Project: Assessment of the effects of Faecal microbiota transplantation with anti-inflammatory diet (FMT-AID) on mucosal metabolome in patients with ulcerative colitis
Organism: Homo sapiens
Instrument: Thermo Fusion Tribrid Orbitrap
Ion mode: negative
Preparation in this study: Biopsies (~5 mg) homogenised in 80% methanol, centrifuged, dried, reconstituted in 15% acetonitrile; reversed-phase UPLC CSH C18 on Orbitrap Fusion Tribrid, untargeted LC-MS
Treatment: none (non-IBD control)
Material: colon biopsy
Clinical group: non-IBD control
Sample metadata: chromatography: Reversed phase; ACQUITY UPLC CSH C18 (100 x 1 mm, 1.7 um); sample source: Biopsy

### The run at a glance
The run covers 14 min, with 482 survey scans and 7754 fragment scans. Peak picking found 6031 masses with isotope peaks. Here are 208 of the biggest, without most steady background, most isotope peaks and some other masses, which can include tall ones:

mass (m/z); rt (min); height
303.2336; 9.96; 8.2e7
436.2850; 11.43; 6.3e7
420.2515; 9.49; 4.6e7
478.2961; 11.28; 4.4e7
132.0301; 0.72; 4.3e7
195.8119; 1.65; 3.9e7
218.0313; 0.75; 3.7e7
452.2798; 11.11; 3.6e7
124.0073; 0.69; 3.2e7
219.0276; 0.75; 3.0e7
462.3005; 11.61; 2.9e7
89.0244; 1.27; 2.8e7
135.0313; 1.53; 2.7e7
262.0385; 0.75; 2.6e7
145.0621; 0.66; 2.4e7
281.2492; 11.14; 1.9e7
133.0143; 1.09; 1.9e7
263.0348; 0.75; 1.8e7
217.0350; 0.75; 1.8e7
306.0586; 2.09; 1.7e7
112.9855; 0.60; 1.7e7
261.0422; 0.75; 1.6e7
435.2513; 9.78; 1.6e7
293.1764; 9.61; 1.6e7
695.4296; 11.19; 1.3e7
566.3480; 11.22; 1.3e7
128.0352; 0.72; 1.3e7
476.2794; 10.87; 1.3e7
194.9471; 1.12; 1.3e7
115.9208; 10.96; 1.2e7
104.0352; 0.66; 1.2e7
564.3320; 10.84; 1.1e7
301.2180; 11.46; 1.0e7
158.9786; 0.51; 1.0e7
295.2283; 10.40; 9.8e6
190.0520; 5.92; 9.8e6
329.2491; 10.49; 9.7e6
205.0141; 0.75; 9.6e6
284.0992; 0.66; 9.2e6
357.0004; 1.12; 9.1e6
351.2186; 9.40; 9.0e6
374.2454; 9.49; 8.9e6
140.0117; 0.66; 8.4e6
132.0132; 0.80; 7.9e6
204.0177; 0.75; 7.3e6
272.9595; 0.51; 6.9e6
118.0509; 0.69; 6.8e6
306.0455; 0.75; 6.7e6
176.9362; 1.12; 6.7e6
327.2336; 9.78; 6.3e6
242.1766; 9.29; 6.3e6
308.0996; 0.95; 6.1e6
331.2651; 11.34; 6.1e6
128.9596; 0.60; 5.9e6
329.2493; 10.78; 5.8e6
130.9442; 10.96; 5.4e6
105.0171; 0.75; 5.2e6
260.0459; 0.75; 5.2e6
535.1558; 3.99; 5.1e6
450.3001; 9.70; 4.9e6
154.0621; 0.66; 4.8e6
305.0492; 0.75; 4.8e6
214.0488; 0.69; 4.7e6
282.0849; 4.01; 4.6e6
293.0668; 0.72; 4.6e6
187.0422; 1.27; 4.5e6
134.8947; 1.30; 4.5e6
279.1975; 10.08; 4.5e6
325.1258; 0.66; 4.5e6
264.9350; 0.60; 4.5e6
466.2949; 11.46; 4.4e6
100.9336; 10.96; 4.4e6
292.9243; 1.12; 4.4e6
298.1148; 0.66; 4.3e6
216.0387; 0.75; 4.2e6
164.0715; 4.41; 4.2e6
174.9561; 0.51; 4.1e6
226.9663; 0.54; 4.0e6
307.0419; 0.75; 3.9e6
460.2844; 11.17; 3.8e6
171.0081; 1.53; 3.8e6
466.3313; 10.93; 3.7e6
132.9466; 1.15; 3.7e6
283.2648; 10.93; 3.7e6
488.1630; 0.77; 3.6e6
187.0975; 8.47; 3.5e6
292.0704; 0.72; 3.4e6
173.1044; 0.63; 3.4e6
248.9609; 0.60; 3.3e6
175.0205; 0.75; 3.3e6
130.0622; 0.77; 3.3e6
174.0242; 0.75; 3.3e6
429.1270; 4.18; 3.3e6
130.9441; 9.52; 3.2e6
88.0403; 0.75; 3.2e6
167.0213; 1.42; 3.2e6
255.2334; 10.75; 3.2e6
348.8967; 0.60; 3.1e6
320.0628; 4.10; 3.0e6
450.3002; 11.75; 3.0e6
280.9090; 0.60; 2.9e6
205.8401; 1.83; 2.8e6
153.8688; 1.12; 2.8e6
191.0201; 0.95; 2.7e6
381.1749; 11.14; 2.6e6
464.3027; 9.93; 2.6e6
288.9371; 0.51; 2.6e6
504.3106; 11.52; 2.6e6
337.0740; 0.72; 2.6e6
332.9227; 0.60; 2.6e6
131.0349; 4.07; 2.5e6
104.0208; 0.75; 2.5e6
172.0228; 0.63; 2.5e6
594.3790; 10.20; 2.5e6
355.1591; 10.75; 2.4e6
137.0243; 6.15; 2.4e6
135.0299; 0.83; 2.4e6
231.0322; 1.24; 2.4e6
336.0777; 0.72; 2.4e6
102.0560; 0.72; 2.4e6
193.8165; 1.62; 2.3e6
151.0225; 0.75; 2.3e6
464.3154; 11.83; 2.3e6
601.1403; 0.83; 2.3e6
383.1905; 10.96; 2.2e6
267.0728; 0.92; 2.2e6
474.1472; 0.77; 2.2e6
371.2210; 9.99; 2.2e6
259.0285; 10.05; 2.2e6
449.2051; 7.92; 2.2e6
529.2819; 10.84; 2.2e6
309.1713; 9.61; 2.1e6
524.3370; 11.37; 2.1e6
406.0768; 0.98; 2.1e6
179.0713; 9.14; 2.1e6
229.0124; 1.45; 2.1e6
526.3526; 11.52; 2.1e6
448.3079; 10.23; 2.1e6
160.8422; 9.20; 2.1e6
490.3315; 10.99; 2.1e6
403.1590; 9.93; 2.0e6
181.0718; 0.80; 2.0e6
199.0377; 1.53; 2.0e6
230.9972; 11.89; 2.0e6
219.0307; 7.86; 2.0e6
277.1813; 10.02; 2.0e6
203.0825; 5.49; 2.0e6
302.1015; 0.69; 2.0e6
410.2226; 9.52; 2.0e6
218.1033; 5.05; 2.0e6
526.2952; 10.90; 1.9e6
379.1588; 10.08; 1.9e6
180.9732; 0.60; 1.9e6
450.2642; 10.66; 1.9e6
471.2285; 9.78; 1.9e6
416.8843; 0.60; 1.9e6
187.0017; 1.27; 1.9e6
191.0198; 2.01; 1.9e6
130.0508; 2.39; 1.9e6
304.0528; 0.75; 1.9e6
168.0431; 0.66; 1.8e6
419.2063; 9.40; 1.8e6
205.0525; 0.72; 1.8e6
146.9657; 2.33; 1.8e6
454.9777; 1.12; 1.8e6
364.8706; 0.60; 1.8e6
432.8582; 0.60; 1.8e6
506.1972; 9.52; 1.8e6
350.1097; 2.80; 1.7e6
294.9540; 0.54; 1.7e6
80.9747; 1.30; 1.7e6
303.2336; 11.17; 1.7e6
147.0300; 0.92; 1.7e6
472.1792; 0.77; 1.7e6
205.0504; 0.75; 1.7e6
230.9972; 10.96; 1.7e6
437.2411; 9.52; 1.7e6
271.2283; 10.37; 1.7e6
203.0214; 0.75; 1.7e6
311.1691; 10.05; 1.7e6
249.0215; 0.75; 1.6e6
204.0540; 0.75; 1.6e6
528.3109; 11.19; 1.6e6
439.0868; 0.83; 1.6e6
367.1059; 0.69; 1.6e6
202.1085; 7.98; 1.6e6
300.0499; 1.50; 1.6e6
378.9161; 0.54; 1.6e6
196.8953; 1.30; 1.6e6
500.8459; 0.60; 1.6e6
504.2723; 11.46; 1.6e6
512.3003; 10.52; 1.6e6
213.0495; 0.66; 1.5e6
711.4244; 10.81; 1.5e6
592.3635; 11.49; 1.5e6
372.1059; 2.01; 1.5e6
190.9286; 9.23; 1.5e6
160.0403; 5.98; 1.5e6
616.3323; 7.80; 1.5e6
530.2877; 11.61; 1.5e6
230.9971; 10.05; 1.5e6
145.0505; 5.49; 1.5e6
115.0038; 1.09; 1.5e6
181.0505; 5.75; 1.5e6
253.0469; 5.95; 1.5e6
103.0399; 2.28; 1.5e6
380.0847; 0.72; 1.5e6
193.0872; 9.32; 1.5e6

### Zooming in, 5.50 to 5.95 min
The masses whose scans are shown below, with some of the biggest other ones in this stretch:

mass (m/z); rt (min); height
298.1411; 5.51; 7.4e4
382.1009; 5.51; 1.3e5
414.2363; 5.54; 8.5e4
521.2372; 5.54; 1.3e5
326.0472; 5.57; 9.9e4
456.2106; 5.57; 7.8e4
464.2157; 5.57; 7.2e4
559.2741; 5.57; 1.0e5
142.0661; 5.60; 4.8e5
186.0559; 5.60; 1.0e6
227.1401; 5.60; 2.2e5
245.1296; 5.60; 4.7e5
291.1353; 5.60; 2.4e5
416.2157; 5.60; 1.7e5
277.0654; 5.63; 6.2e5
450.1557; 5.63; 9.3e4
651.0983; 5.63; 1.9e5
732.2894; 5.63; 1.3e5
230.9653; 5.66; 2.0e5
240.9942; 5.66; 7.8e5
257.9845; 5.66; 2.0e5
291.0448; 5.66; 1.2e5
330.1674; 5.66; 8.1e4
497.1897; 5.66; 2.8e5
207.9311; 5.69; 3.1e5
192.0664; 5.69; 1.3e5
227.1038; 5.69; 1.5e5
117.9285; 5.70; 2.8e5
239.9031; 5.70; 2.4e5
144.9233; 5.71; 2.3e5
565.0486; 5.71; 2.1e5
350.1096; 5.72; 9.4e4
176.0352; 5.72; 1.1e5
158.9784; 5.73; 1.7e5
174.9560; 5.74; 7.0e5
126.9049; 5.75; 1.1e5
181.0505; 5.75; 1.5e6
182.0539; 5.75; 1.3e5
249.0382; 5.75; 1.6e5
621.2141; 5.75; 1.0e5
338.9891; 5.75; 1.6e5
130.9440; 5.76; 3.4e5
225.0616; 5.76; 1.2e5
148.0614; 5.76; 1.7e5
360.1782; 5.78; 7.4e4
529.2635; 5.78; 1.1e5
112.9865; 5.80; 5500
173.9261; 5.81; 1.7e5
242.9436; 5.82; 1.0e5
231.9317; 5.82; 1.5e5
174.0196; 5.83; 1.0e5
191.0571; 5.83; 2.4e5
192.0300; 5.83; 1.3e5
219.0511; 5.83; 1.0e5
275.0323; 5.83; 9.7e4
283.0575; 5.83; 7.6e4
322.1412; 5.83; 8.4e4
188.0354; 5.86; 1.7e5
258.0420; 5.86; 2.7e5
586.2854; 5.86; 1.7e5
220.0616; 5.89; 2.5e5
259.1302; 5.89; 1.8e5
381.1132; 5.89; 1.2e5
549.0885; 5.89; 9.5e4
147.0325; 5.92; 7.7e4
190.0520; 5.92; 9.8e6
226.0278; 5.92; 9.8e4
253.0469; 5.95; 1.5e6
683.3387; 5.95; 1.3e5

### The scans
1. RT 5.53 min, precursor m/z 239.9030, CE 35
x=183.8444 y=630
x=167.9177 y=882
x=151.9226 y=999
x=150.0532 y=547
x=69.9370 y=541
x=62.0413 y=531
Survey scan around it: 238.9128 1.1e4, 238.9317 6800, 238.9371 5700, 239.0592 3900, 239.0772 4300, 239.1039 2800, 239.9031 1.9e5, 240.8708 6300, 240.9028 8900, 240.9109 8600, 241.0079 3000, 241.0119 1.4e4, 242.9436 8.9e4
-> Reads as inorganic or metal-containing ion. Estimated probability 0.65.

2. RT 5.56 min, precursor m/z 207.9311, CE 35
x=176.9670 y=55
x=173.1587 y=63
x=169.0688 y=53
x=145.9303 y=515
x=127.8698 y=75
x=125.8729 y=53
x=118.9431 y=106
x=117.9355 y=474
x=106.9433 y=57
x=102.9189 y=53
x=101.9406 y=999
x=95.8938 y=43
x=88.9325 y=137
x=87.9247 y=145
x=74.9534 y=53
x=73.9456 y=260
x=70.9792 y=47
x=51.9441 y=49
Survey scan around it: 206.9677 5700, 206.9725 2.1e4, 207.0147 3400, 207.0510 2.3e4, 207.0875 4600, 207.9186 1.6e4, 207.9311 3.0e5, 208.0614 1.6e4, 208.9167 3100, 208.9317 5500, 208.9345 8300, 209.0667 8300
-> Reads as inorganic or metal-containing ion. Estimated probability 0.80.

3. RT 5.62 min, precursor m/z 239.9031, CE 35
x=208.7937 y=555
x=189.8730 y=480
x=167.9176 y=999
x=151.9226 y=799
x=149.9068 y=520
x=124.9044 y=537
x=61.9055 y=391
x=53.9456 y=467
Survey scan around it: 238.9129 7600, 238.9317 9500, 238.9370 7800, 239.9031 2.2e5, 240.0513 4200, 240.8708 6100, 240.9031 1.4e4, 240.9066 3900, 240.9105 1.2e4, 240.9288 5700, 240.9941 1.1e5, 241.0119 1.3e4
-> Reads as inorganic or metal-containing ion. Estimated probability 0.65.

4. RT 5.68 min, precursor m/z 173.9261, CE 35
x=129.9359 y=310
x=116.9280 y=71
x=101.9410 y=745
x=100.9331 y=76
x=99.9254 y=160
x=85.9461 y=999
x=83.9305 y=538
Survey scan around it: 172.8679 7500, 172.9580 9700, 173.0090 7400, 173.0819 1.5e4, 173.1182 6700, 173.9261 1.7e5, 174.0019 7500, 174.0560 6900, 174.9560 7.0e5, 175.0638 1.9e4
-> Reads as inorganic or metal-containing ion. Estimated probability 0.80.

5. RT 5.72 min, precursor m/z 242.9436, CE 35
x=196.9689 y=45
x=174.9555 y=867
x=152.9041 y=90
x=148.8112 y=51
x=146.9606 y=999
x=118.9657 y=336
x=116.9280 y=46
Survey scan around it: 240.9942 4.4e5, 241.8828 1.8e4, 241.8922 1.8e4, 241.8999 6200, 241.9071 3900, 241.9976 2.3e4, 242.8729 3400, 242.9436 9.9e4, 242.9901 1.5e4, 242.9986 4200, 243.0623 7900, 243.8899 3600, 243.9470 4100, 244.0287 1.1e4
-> Reads as inorganic or metal-containing ion. A better scan would help confirm this. Estimated probability 0.78.

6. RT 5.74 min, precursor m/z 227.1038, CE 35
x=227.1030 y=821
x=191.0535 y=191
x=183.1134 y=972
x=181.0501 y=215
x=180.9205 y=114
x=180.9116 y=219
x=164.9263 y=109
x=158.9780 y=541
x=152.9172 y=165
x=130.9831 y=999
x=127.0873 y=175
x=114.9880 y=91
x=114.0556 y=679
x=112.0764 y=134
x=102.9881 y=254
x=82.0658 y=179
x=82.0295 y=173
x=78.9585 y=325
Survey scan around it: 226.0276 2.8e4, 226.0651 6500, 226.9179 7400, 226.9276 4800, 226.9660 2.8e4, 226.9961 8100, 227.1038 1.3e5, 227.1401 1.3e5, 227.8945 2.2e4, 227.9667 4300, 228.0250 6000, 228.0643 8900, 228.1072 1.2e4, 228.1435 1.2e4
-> Losses from the precursor: CO2 to 183.1134. Ion C10H15N2O4-, likely [M-H]- of C10H16N2O4; structure open. The spectrum may be mixed.

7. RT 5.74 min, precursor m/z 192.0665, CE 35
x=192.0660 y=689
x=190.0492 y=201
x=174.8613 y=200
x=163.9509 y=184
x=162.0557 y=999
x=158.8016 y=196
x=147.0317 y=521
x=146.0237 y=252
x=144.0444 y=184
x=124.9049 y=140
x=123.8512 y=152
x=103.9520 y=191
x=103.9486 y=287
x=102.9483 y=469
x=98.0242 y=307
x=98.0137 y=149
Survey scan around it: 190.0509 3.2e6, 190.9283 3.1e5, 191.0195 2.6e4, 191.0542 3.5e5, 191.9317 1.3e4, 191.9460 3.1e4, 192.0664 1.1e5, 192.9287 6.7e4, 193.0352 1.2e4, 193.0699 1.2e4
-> Losses from the precursor: CH2O to 162.0557, C2H6O to 146.0237. Best ion formula, uncertain: C10H10NO3-. Estimated probability 0.70.

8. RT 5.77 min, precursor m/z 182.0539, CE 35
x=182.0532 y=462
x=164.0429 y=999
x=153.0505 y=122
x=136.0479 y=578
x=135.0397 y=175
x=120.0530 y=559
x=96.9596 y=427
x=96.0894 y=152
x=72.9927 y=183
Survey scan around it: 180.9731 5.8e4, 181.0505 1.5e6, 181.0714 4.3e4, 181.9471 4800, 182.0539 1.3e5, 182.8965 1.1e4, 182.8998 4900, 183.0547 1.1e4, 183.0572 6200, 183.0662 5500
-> Losses from the precursor: H2O to 164.0429, CH2O2 to 136.0479. Best ion formula, uncertain: C9H9O4-. What was isolated is the M+1 isotope of that ion.

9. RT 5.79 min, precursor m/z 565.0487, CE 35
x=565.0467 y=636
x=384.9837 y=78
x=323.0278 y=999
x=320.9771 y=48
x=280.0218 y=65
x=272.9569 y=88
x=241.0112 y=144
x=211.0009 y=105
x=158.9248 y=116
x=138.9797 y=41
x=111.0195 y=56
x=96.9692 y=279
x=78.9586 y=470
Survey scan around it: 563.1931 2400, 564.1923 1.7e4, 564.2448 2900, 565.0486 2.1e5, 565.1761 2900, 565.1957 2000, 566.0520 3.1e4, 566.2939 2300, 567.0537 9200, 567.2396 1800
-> Putatively Uridine diphosphate glucose (C15H24N2O17P2, [M-H]-): O=c1nc(O)ccn1C1OC(COP(=O)(O)OP(=O)(O)OC2OC(CO)C(O)C(O)C2O)C(O)C1O Isomers are not excluded.

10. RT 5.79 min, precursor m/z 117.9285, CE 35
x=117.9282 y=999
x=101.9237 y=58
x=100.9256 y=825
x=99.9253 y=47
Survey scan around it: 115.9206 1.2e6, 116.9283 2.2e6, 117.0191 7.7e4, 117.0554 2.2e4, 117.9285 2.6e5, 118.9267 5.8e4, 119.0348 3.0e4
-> Reads as inorganic or metal-containing ion. A better scan would help confirm this. Estimated probability 0.78.

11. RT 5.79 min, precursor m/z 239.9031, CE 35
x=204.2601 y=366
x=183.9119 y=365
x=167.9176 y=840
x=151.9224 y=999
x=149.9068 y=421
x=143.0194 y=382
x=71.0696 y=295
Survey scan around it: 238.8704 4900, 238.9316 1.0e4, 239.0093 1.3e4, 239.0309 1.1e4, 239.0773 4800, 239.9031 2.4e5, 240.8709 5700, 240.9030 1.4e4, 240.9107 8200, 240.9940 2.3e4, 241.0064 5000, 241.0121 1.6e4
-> Likely iron adduct ion: FeC3H4O7S-. Estimated probability 0.71.

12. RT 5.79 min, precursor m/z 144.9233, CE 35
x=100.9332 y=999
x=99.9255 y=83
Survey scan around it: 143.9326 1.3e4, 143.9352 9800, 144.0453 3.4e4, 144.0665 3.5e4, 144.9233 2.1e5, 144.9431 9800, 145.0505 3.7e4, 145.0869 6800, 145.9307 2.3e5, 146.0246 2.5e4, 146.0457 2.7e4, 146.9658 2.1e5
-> Reads as inorganic or metal-containing ion. Estimated probability 0.80.

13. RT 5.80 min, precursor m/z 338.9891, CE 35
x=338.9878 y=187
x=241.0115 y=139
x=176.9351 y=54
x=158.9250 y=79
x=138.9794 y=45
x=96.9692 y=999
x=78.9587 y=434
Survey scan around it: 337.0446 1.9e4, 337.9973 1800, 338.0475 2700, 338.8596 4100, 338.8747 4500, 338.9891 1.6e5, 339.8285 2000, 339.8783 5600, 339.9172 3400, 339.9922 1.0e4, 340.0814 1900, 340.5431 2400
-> Ion C6H13O12P2-, likely [M-H]- of C6H14O12P2; structure open. Estimated probability 0.99.

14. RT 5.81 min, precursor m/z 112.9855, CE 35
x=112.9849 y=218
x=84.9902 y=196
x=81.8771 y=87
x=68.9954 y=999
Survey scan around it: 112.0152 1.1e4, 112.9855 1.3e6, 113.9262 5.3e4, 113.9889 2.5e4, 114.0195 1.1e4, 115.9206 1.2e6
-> Ion C2F3O2-, likely [M-H]- of C2HF3O2; structure open. Estimated probability 0.92.
Chance of each structure for C2HF3O2 [M-H]-:
- Trifluoroacetic acid, O=C(O)C(F)(F)F 0.49
- 2,2-difluoro-2-hydroxyacetyl fluoride, O=C(F)C(O)(F)F 0.19
- none of these 0.32

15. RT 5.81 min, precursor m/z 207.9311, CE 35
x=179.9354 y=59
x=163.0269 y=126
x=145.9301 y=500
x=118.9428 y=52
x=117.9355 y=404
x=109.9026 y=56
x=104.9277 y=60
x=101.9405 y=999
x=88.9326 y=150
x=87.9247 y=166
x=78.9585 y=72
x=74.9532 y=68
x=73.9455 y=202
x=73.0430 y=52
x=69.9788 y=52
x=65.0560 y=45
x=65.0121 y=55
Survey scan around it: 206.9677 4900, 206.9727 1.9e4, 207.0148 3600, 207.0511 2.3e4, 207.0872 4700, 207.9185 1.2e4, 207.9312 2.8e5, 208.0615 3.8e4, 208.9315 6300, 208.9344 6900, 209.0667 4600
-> Reads as inorganic or metal-containing ion. Estimated probability 0.80.

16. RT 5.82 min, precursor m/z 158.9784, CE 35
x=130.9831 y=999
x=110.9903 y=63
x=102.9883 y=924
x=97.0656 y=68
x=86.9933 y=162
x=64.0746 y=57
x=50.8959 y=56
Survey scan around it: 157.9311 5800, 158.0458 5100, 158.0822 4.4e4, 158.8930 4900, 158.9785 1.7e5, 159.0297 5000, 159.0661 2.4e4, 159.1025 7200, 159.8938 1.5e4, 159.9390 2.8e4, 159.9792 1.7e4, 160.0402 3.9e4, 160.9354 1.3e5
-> Likely magnesium adduct ion: MgC3H3O6-. Estimated probability 0.86.

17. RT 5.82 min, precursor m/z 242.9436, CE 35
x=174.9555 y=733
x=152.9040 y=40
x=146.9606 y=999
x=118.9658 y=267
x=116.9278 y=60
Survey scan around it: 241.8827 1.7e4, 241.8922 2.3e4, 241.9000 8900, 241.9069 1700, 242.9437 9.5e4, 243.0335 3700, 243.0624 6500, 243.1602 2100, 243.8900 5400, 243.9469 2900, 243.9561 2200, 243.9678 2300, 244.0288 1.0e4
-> Reads as inorganic or metal-containing ion. A better scan would help confirm this. Estimated probability 0.78.

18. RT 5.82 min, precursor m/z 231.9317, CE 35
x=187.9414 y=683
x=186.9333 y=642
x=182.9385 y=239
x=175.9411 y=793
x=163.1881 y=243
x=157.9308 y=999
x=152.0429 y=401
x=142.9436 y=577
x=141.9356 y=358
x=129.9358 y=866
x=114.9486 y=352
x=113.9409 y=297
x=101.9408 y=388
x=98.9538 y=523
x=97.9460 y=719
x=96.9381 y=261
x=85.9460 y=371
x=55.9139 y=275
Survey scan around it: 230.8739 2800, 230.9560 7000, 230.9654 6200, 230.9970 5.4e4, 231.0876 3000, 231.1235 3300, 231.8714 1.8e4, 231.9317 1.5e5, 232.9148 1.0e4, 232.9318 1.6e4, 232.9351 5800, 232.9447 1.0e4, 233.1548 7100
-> Reads as inorganic or metal-containing ion. Estimated probability 0.80.

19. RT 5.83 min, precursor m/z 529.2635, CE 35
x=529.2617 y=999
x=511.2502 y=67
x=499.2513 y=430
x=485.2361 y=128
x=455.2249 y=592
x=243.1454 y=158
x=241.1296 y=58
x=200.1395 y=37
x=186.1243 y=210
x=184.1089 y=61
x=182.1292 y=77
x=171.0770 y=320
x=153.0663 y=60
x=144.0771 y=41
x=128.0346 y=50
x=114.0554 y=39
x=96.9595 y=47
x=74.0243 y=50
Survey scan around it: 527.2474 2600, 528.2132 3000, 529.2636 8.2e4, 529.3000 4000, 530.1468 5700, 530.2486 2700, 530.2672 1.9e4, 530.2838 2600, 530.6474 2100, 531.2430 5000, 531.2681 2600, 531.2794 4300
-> Losses from the precursor: H2O to 511.2502.

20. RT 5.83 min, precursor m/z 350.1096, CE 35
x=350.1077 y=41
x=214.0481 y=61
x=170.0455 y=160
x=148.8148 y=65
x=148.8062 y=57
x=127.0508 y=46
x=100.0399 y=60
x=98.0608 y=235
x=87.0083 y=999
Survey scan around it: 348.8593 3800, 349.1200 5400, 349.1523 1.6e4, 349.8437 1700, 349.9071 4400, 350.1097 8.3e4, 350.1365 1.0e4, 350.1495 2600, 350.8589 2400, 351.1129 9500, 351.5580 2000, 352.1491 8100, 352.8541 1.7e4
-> Ion C13H20NO10-, likely [M-H]- of C13H21NO10; structure open. Estimated probability 0.92.
Chance of each structure for C13H21NO10 [M-H]-:
- N-Acetyl-9-O-acetylneuraminic acid, CC(=O)NC1C(O)CC(O)(C(=O)O)OC1C(O)C(O)COC(C)=O 0.49
- 7-O-Acetyl-N-acetylneuraminic acid, CC(=O)NC1C(O)CC(O)(C(=O)O)OC1C(OC(C)=O)C(O)CO 0.11
- CC(=O)NC1C(OC(C)=O)CC(O)(C(=O)O)OC1C(O)C(O)CO 0.06
- CC(=O)NC1C(O)CC(O)(C(=O)O)OC1C(O)C(CO)OC(C)=O 0.04
- none of these 0.30

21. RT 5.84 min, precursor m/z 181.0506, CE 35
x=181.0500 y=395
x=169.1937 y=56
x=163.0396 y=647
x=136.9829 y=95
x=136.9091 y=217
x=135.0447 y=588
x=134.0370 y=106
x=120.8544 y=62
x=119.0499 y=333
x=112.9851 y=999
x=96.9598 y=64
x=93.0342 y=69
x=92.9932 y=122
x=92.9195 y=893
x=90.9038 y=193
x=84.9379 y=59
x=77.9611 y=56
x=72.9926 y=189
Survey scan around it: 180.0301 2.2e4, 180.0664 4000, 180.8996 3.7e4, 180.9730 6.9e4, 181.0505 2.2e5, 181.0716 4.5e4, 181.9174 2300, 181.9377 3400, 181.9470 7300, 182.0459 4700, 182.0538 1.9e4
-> Losses from the precursor: H2O to 163.0396, CH2O2 to 135.0447. Ion formula C9H9O4-; adduct and structure open. Some main peaks are unassigned, so the spectrum may be mixed.

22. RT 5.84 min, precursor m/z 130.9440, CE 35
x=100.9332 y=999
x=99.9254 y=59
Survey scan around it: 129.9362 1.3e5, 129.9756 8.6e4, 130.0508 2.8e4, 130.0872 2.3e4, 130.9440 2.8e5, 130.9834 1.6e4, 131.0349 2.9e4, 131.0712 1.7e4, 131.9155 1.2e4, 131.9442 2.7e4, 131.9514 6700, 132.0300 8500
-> Reads as inorganic or metal-containing ion. Estimated probability 0.80.

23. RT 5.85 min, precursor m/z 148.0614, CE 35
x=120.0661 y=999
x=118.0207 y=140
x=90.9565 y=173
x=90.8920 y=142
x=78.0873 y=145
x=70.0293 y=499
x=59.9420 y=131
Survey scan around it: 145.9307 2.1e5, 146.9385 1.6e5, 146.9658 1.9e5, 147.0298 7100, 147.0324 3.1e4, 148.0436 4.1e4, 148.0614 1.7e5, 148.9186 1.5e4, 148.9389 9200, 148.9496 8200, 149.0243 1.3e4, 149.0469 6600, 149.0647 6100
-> Losses from the precursor: CO to 120.0661. Best ion formula, uncertain: C5H10NO4-. A better scan would help confirm this. Estimated probability 0.89.

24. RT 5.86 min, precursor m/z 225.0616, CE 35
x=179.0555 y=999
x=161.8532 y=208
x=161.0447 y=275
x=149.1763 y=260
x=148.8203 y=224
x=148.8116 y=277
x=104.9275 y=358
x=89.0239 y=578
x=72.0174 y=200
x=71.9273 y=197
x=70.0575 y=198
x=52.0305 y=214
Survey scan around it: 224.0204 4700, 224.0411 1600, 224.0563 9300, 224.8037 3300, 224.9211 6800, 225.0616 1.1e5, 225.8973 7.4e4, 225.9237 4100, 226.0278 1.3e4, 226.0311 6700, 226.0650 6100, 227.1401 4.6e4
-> Losses from the precursor: CH2O2 to 179.0555, CH2O2 + H2O to 161.0447. Ion formula C7H13O8-; adduct and structure open.

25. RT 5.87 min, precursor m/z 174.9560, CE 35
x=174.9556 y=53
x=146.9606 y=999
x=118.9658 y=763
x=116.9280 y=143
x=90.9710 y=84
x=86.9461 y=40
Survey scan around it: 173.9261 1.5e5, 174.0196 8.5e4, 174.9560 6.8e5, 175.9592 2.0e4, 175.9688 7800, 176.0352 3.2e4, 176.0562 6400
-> Likely calcium adduct ion: CaC3H3O6-. Estimated probability 0.89.

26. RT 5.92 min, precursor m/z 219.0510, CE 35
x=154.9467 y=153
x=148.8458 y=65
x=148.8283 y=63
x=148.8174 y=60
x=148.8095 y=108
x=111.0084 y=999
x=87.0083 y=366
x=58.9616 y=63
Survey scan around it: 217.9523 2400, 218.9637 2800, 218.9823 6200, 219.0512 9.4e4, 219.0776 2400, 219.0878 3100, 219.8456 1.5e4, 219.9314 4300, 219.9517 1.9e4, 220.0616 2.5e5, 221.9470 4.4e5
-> Losses from the precursor: C5H8O4 to 87.0083. Formula candidates: C8H11O7-, score 0.88. If right, neutral C8H12O7, [M-H]-.

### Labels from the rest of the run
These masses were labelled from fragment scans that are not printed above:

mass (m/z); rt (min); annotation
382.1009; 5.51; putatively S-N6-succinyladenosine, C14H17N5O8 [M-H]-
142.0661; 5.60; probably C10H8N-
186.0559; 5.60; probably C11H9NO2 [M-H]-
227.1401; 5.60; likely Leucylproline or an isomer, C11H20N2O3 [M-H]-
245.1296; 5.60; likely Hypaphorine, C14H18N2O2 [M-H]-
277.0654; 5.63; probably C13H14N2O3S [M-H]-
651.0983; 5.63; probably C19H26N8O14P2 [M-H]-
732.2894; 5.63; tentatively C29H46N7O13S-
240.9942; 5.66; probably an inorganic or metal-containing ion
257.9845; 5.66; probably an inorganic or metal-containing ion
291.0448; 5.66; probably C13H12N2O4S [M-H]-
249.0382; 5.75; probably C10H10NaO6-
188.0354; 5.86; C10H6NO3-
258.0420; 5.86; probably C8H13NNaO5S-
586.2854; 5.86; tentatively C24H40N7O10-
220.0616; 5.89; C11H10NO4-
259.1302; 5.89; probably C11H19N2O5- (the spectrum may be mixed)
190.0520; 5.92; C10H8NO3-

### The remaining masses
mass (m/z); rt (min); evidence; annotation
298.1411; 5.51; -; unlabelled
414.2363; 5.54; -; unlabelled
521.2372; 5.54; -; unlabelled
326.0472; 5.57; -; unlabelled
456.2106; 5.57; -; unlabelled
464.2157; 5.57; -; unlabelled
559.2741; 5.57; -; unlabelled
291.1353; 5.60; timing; probably [M+HCOO]- of the molecule that gives 245.1296 (likely Hypaphorine)
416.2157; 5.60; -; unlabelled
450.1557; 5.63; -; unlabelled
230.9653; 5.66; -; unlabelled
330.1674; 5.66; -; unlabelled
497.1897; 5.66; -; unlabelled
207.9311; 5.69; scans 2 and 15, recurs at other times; probably an inorganic or metal-containing ion (perhaps background, or a peak's tail)
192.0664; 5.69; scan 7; tentatively C10H10NO3-
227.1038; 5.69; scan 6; probably C10H16N2O4 [M-H]- (the spectrum may be mixed)
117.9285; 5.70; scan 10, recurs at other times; probably an inorganic or metal-containing ion (perhaps background, or a peak's tail)
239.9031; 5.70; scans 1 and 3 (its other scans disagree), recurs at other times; probably an inorganic or metal-containing ion (perhaps background, or a peak's tail)
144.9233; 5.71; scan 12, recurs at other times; probably an inorganic or metal-containing ion (perhaps background, or a peak's tail)
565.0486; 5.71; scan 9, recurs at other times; putatively Uridine diphosphate glucose or an isomer, C15H24N2O17P2 [M-H]- (perhaps background, or a peak's tail)
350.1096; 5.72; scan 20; probably C13H21NO10 [M-H]-
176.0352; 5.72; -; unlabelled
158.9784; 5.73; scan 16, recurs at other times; probably a magnesium adduct ion (perhaps background, or a peak's tail)
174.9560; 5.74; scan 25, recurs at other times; probably a calcium adduct ion (perhaps background, or a peak's tail)
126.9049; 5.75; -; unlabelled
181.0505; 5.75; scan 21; probably C9H9O4- (the spectrum may be mixed)
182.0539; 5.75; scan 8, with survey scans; probably an isotope peak of 181.0505
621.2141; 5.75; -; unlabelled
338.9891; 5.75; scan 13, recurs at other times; probably C6H14O12P2 [M-H]- (perhaps background, or a peak's tail)
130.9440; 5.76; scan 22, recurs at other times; probably an inorganic or metal-containing ion (perhaps background, or a peak's tail)
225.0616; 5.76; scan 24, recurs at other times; probably C7H13O8- (perhaps background, or a peak's tail)
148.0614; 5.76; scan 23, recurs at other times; tentatively C5H10NO4- (perhaps background, or a peak's tail)
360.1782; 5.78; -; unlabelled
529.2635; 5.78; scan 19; unlabelled
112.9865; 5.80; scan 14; probably C2HF3O2 [M-H]-
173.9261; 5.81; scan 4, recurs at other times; probably an inorganic or metal-containing ion (perhaps background, or a peak's tail)
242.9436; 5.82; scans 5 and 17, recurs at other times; probably an inorganic or metal-containing ion (perhaps background, or a peak's tail)
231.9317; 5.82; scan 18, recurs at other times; probably an inorganic or metal-containing ion (perhaps background, or a peak's tail)
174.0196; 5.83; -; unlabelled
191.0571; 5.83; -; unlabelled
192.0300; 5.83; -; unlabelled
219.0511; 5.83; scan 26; unlabelled
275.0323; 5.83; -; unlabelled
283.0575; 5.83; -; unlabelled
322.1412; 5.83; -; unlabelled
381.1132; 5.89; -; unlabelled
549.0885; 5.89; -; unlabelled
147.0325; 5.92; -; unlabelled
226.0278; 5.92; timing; probably [M+Cl]- of the molecule that gives 190.0520 (C10H9NO3)
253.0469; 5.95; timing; probably [M+NO3]- of the molecule that gives 190.0520 (C10H9NO3)
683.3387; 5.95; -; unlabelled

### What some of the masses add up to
- At 5.60 min, 2 masses probably come from one molecule, likely Hypaphorine (C14H18N2O2): 245.1296 [M-H]- and 291.1353 [M+HCOO]-.
- At 5.92 min, 3 masses probably come from one molecule, C10H9NO3: 190.0520 [M-H]-, 226.0278 [M+Cl]- and 253.0469 [M+NO3]-.